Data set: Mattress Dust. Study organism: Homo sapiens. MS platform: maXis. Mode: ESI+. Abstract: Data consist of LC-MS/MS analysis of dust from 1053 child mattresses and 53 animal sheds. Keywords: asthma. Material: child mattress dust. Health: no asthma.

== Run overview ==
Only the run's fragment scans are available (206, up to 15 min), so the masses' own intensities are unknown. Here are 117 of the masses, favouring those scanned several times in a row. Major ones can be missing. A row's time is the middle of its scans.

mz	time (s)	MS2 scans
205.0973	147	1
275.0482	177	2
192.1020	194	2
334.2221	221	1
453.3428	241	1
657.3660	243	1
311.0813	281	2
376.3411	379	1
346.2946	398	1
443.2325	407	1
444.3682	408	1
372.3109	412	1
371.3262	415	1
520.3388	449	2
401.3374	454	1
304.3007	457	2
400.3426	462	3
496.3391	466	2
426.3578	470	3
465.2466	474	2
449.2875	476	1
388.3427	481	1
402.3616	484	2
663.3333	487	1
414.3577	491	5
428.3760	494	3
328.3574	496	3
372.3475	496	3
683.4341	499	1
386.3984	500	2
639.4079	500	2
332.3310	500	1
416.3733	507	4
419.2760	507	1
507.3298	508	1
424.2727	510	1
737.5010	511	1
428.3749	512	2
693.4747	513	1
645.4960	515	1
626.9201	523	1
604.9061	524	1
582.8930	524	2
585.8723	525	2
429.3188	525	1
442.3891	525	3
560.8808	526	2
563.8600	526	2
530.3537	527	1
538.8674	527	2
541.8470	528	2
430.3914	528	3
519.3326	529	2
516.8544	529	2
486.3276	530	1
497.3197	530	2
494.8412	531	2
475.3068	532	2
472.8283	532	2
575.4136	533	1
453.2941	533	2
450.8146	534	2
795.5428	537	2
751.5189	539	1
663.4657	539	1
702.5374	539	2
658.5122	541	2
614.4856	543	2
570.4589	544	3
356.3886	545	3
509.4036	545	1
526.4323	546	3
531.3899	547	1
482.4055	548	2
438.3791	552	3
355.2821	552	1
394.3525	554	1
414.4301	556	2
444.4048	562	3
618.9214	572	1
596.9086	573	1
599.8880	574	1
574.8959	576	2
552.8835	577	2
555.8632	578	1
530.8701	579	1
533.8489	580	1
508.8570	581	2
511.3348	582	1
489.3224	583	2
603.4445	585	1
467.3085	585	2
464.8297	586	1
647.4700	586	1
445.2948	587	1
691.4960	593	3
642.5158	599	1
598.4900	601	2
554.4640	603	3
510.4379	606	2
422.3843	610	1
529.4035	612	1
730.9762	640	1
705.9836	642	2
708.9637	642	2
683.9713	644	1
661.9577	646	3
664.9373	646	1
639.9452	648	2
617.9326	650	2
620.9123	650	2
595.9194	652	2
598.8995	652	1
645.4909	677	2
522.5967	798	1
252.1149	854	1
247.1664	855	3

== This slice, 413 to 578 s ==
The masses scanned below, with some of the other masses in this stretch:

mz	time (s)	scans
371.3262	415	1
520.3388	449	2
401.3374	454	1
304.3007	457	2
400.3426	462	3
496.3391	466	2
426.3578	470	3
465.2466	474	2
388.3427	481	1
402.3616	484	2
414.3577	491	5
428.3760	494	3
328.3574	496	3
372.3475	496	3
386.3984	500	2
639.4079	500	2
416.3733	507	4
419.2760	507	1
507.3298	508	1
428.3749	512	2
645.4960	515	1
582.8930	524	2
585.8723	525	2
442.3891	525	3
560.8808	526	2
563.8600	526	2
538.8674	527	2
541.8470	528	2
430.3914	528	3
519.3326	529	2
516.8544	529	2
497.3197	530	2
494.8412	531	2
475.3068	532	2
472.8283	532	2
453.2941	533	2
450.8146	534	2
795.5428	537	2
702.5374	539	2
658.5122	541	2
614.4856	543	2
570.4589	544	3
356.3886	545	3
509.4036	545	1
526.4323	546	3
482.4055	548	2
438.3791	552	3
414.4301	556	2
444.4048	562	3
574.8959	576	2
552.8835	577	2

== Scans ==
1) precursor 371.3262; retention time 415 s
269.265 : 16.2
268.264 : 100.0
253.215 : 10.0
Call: Tentative composition C21H43N2O3+. Confidence 0.77.
Peak assignments: 268.264 C17H34NO+ (C4H9NO2 lost) | 253.215 C16H29O2+ (C5H14N2O lost)

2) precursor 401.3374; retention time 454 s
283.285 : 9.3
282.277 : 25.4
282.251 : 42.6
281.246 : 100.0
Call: C22H45N2O4+; most likely C22H44N2O4 as [M+H]+. No structure assigned. Confidence 0.72.
Ranked candidates for C22H44N2O4 [M+H]+: CCCCCCCCCCCCCCCC(=O)NCCN(CCO)CC(=O)O, p=46% | something else, p=54%
Peak assignments: 282.277 C18H36NO+ (C4H9NO3 lost) | 281.246 C18H33O2+ (C4H12N2O2 lost)

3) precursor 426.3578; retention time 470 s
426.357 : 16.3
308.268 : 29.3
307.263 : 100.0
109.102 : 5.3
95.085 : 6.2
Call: Ranked ion formulas (unconfirmed): C25H48NO4+, score 0.79. Top candidate: [M+H]+ of C25H47NO4. Under C25H48NO4+: fragment formulas: 307.263 C20H35O2+, 109.102 C8H13+, 95.085 C7H11+.

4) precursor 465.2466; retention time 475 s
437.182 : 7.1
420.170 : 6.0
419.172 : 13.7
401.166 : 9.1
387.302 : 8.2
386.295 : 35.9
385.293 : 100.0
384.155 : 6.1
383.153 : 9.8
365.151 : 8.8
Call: [M+Na]+ of C20H42O8S; a weak lead is CCCCCCCCCCCCOCCOCCOCCOCCOS(=O)(=O)O or something close to it. Confidence 0.66.
Peak assignments: 385.293 C20H42NaO5+ (SO3 lost)

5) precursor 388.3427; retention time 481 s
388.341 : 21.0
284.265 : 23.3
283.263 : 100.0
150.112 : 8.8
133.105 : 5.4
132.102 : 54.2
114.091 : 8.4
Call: Likely 2-[bis(2-hydroxyethyl)amino]ethyl hexadecanoate, CCCCCCCCCCCCCCCC(=O)OCCN(CCO)CCO or a close isomer (C22H45NO4, [M+H]+). Confidence 0.71.
Peak assignments: 388.341 precursor | 283.263 C18H35O2+ (C4H11NO2 lost) | 150.112 C6H16NO3+ | 132.102 C6H14NO2+ | 114.091 C6H12NO+

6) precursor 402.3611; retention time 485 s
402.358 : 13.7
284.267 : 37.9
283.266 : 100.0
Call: Tentative composition C23H48NO4+. Confidence 0.63.
Ranked candidates for C23H48NO4 [M]+: 2-hexadecanoyloxyethyl-bis(2-hydroxyethyl)-methylazanium, CCCCCCCCCCCCCCCC(=O)OCC[N+](C)(CCO)CCO, p=47% | something else, p=53%
Peak assignments: 402.358 precursor | 283.266 C18H35O2+ (C5H13NO2 lost)

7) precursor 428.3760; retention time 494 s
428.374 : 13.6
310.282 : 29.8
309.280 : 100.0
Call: [M]+ of C25H50NO4; a weak lead is CCCCCCCCC=CCCCCCCCC(=O)OCC[N+](C)(CCO)CCO or something close to it. Confidence 0.59.
Peak assignments: 428.374 precursor | 309.280 C20H37O2+ (C5H13NO2 lost)

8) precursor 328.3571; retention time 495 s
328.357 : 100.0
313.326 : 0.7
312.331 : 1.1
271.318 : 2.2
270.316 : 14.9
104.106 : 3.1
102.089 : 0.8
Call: C21H46NO+; most likely C21H46NO as [M]+. No structure assigned. Confidence 0.93.
Ranked candidates for C21H46NO [M]+: hexadecyl-(3-hydroxypropyl)-dimethylazanium, CCCCCCCCCCCCCCCC[N+](C)(C)CCCO, p=17% | hexadecyl-(2-methoxyethyl)-dimethylazanium, CCCCCCCCCCCCCCCC[N+](C)(C)CCOC, p=4% | something else, p=79%
Peak assignments: 328.357 precursor | 270.316 C18H40N+ (C3H6O lost) | 104.106 C5H14NO+ | 102.089 C5H12NO+

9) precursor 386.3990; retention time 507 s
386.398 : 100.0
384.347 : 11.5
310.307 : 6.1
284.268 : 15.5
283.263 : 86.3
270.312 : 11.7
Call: Tentative composition C24H52NO2+.

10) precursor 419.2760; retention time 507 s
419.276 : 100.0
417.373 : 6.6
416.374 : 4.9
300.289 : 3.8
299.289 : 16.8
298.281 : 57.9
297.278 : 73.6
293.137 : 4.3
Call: Tentative composition C23H40NaO5+. This ion alone may not settle the call.

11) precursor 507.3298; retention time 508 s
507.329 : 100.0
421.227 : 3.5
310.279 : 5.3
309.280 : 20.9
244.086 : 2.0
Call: [M+H]+ of C29H46O7, probably CCCCCCCC(=O)OC1CCC2(C)OC2C(O)C2=C(C)C(=O)OC2(OC)CC(C)=CCCC1C. This scan alone may not settle the call. Confidence 0.71.
Ranked candidates for C29H46O7 [M+H]+: CCCCCCCC(=O)OC1CCC2(C)OC2C(O)C2=C(C)C(=O)OC2(OC)CC(C)=CCCC1C, p=71% | something else, p=29%
Peak assignments: 507.329 precursor | 309.280 C20H37O2+ (C9H10O5 lost)

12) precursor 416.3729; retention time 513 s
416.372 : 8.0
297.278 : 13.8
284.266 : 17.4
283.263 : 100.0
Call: Tentative composition C24H50NO4+. Confidence 0.71.
Peak assignments: 416.372 precursor | 297.278 C19H37O2+ (C5H13NO2 lost) | 283.263 C18H35O2+ (C6H15NO2 lost)

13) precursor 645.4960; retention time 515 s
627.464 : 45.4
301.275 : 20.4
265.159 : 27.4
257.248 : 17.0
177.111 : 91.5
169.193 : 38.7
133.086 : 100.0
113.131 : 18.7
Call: Low-mass fragments fit 169.193 C12H25+, 113.131 C8H17+. Ranked ion formulas (unconfirmed): C35H70N2O6P+, score 0.18.

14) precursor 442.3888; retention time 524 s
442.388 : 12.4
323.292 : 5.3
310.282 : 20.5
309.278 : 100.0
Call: Tentative composition C26H52NO4+. This scan alone may not settle the call. Confidence 0.87.
Peak assignments: 442.388 precursor | 323.292 C21H39O2+ (C5H13NO2 lost) | 309.278 C20H37O2+ (C6H15NO2 lost)

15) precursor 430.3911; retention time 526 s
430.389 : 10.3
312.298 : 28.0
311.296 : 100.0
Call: [M]+ of C25H52NO4; a weak lead is bis(2-hydroxyethyl)-methyl-(2-octadecanoyloxyethyl)azanium, CCCCCCCCCCCCCCCCCC(=O)OCC[N+](C)(CCO)CCO or something close to it. Confidence 0.62.
Peak assignments: 430.389 precursor | 311.296 C20H39O2+ (C5H13NO2 lost)

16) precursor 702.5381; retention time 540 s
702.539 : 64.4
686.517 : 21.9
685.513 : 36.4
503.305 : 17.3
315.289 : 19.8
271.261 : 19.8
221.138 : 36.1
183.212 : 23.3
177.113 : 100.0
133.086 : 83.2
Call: C35H76NO12+; most likely C35H72O12 as [M+NH4]+. No structure assigned. Confidence 0.80.
Ranked candidates for C35H72O12 [M+NH4]+: CCCCCCCCCCCCCOCCOCCOCCOCCOCCOCCOCCOCCOCCOCCOCCO, p=32% | CC(C)CCCCCCCCCCOCCOCCOCCOCCOCCOCCOCCOCCOCCOCCOCCO, p=4% | something else, p=64%
Peak assignments: 702.539 precursor | 685.513 C35H73O12+ (NH3 lost) | 503.305 C22H47O12+ (C13H29N lost) | 315.289 C19H39O3+ | 271.261 C17H35O2+ | 221.138 C10H21O5+ | 183.212 C13H27+

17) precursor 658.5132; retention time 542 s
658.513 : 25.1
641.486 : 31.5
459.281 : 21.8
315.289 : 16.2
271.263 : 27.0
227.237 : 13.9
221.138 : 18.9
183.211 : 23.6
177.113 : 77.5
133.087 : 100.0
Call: [M+NH4]+ of C33H68O11; a weak lead is C13-Alcohol-10-ethoxylate, CCCCCCCCCCCCCOCCOCCOCCOCCOCCOCCOCCOCCOCCOCCO or something close to it. Confidence 0.52. Class: Organooxygen compounds.
Ranked candidates for C33H68O11 [M+NH4]+: C13-Alcohol-10-ethoxylate, CCCCCCCCCCCCCOCCOCCOCCOCCOCCOCCOCCOCCOCCOCCO, p=41% | CC(C)CCCCCCCCCCOCCOCCOCCOCCOCCOCCOCCOCCOCCOCCO, p=4% | something else, p=55%
Peak assignments: 658.513 precursor | 641.486 C33H69O11+ (NH3 lost) | 459.281 C20H43O11+ (C13H29N lost) | 315.289 C19H39O3+ | 271.263 C17H35O2+ | 227.237 C15H31O+ | 221.138 C10H21O5+ | 183.211 C13H27+

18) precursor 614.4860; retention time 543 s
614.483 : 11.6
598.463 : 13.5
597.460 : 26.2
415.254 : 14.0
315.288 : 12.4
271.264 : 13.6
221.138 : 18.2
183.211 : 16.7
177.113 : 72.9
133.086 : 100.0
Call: [M+NH4]+ of C31H64O10; a weak lead is CCCCCCCCCCCCCOCCOCCOCCOCCOCCOCCOCCOCCOCCO or something close to it. Confidence 0.51.
Ranked candidates for C31H64O10 [M+NH4]+: CCCCCCCCCCCCCOCCOCCOCCOCCOCCOCCOCCOCCOCCO, p=37% | CC(C)CCCCCCCCCCOCCOCCOCCOCCOCCOCCOCCOCCOCCO, p=6% | CCCCCCCCCCC(C)COCCOCCOCCOCCOCCOCCOCCOCCOCCO, p=4% | something else, p=53%
Peak assignments: 614.483 precursor | 597.460 C31H65O10+ (NH3 lost) | 415.254 C18H39O10+ (C13H29N lost) | 315.288 C19H39O3+ | 271.264 C17H35O2+ | 221.138 C10H21O5+ | 183.211 C13H27+

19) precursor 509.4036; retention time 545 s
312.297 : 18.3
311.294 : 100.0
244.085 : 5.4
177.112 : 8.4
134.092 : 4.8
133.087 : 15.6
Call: Tentative composition C27H57O8+. This ion alone may not settle the call. Much of the strong signal is not assigned to this ion.

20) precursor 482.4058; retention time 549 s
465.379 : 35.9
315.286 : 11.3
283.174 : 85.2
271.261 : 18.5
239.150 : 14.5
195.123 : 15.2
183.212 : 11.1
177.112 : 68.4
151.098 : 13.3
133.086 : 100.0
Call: C25H56NO7+; most likely C25H52O7 as [M+NH4]+. No structure assigned. Confidence 0.86.
Ranked candidates for C25H52O7 [M+NH4]+: CCCCCCCCCCCCCOCCOCCOCCOCCOCCOCCO, p=24% | CCCCCCCCCCCC(C)OCCOCCOCCOCCOCCOCCO (in silico), p=8% | something else, p=68%
Peak assignments: 465.379 C25H53O7+ (NH3 lost) | 283.174 C12H27O7+ (C13H29N lost) | 239.150 C10H23O6+ | 195.123 C8H19O5+ | 183.212 C13H27+ | 151.098 C6H15O4+

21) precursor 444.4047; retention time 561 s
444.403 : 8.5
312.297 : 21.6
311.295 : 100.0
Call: Tentative composition C26H54NO4+. Confidence 0.68.
Ranked candidates for C26H54NO4 [M]+: CCCCCCCCCCCCCCCCCC(=O)OCC[N+](C)(C)CCOCCO (in silico), p=11% | something else, p=89%
Peak assignments: 444.403 precursor | 311.295 C20H39O2+ (C6H15NO2 lost)

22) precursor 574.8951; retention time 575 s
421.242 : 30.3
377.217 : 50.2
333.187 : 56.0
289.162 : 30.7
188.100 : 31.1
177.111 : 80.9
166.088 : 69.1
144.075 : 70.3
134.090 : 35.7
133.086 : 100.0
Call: Low-mass fragments fit 144.075 C5H10N3O2+.

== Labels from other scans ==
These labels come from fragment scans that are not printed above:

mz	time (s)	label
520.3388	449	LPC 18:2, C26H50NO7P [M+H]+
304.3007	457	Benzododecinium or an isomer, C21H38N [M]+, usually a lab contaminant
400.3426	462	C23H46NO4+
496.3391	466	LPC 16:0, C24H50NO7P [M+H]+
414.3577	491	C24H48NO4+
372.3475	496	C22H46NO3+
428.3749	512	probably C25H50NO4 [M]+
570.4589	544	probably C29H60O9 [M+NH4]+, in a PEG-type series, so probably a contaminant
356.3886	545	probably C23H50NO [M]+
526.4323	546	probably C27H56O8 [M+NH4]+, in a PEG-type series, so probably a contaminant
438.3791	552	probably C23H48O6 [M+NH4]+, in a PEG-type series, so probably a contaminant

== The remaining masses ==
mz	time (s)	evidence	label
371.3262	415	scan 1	tentatively C21H43N2O3+
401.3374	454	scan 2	probably C22H44N2O4 [M+H]+
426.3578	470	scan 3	not assigned
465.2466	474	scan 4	tentatively CCCCCCCCCCCCOCCOCCOCCOCCOS(=O)(=O)O or an isomer, C20H42O8S [M+Na]+, usually a lab contaminant
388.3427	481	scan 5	likely 2-[bis(2-hydroxyethyl)amino]ethyl hexadecanoate or an isomer, C22H45NO4 [M+H]+, usually a lab contaminant
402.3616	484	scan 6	tentatively C23H48NO4+
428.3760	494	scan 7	tentatively CCCCCCCCC=CCCCCCCCC(=O)OCC[N+](C)(CCO)CCO or an isomer, C25H50NO4 [M]+, usually a lab contaminant
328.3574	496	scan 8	probably C21H46NO [M]+
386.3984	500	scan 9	tentatively C24H52NO2+
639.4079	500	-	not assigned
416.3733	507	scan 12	tentatively C24H50NO4+
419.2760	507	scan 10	tentatively C23H40NaO5+
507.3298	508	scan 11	likely CCCCCCCC(=O)OC1CCC2(C)OC2C(O)C2=C(C)C(=O)OC2(OC)CC(C)=CCCC1C, C29H46O7 [M+H]+
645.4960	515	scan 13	not assigned
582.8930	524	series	probably an ethoxylated polymer, in a series 44.026 Da apart in neutral mass
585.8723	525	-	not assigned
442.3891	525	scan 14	tentatively C26H52NO4+
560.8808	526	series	probably an ethoxylated polymer, in a series 44.026 Da apart in neutral mass
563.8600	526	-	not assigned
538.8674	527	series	probably an ethoxylated polymer, in a series 44.026 Da apart in neutral mass
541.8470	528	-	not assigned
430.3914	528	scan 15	tentatively bis(2-hydroxyethyl)-methyl-(2-octadecanoyloxyethyl)azanium or an isomer, C25H52NO4 [M]+, usually a lab contaminant
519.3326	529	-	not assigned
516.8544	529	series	probably an ethoxylated polymer, in a series 44.026 Da apart in neutral mass
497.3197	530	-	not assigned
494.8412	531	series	probably an ethoxylated polymer, in a series 44.026 Da apart in neutral mass
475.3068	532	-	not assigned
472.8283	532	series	probably an ethoxylated polymer, in a series 44.026 Da apart in neutral mass
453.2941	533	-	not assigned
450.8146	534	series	probably an ethoxylated polymer, in a series 44.026 Da apart in neutral mass
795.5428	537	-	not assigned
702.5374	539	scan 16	probably C35H72O12 [M+NH4]+, in a PEG-type series, so probably a contaminant
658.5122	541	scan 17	tentatively C13-Alcohol-10-ethoxylate or an isomer, C33H68O11 [M+NH4]+, usually a lab contaminant
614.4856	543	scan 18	tentatively CCCCCCCCCCCCCOCCOCCOCCOCCOCCOCCOCCOCCOCCO or an isomer, C31H64O10 [M+NH4]+, usually a lab contaminant
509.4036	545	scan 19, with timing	probably [M+H]+ of the molecule that gives 526.4323 (C27H56O8), in a PEG-type series, so probably a contaminant
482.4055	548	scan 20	probably C25H52O7 [M+NH4]+, in a PEG-type series, so probably a contaminant
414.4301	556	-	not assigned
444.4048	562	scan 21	tentatively C26H54NO4+
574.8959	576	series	probably an ethoxylated polymer, in a series 44.026 Da apart in neutral mass
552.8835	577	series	probably an ethoxylated polymer, in a series 44.026 Da apart in neutral mass

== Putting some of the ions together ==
- At 546 s, 2 masses probably come from one molecule, C27H56O8, in a PEG-type series, so probably a contaminant: 526.4323 [M+NH4]+ and 509.4036 [M+H]+.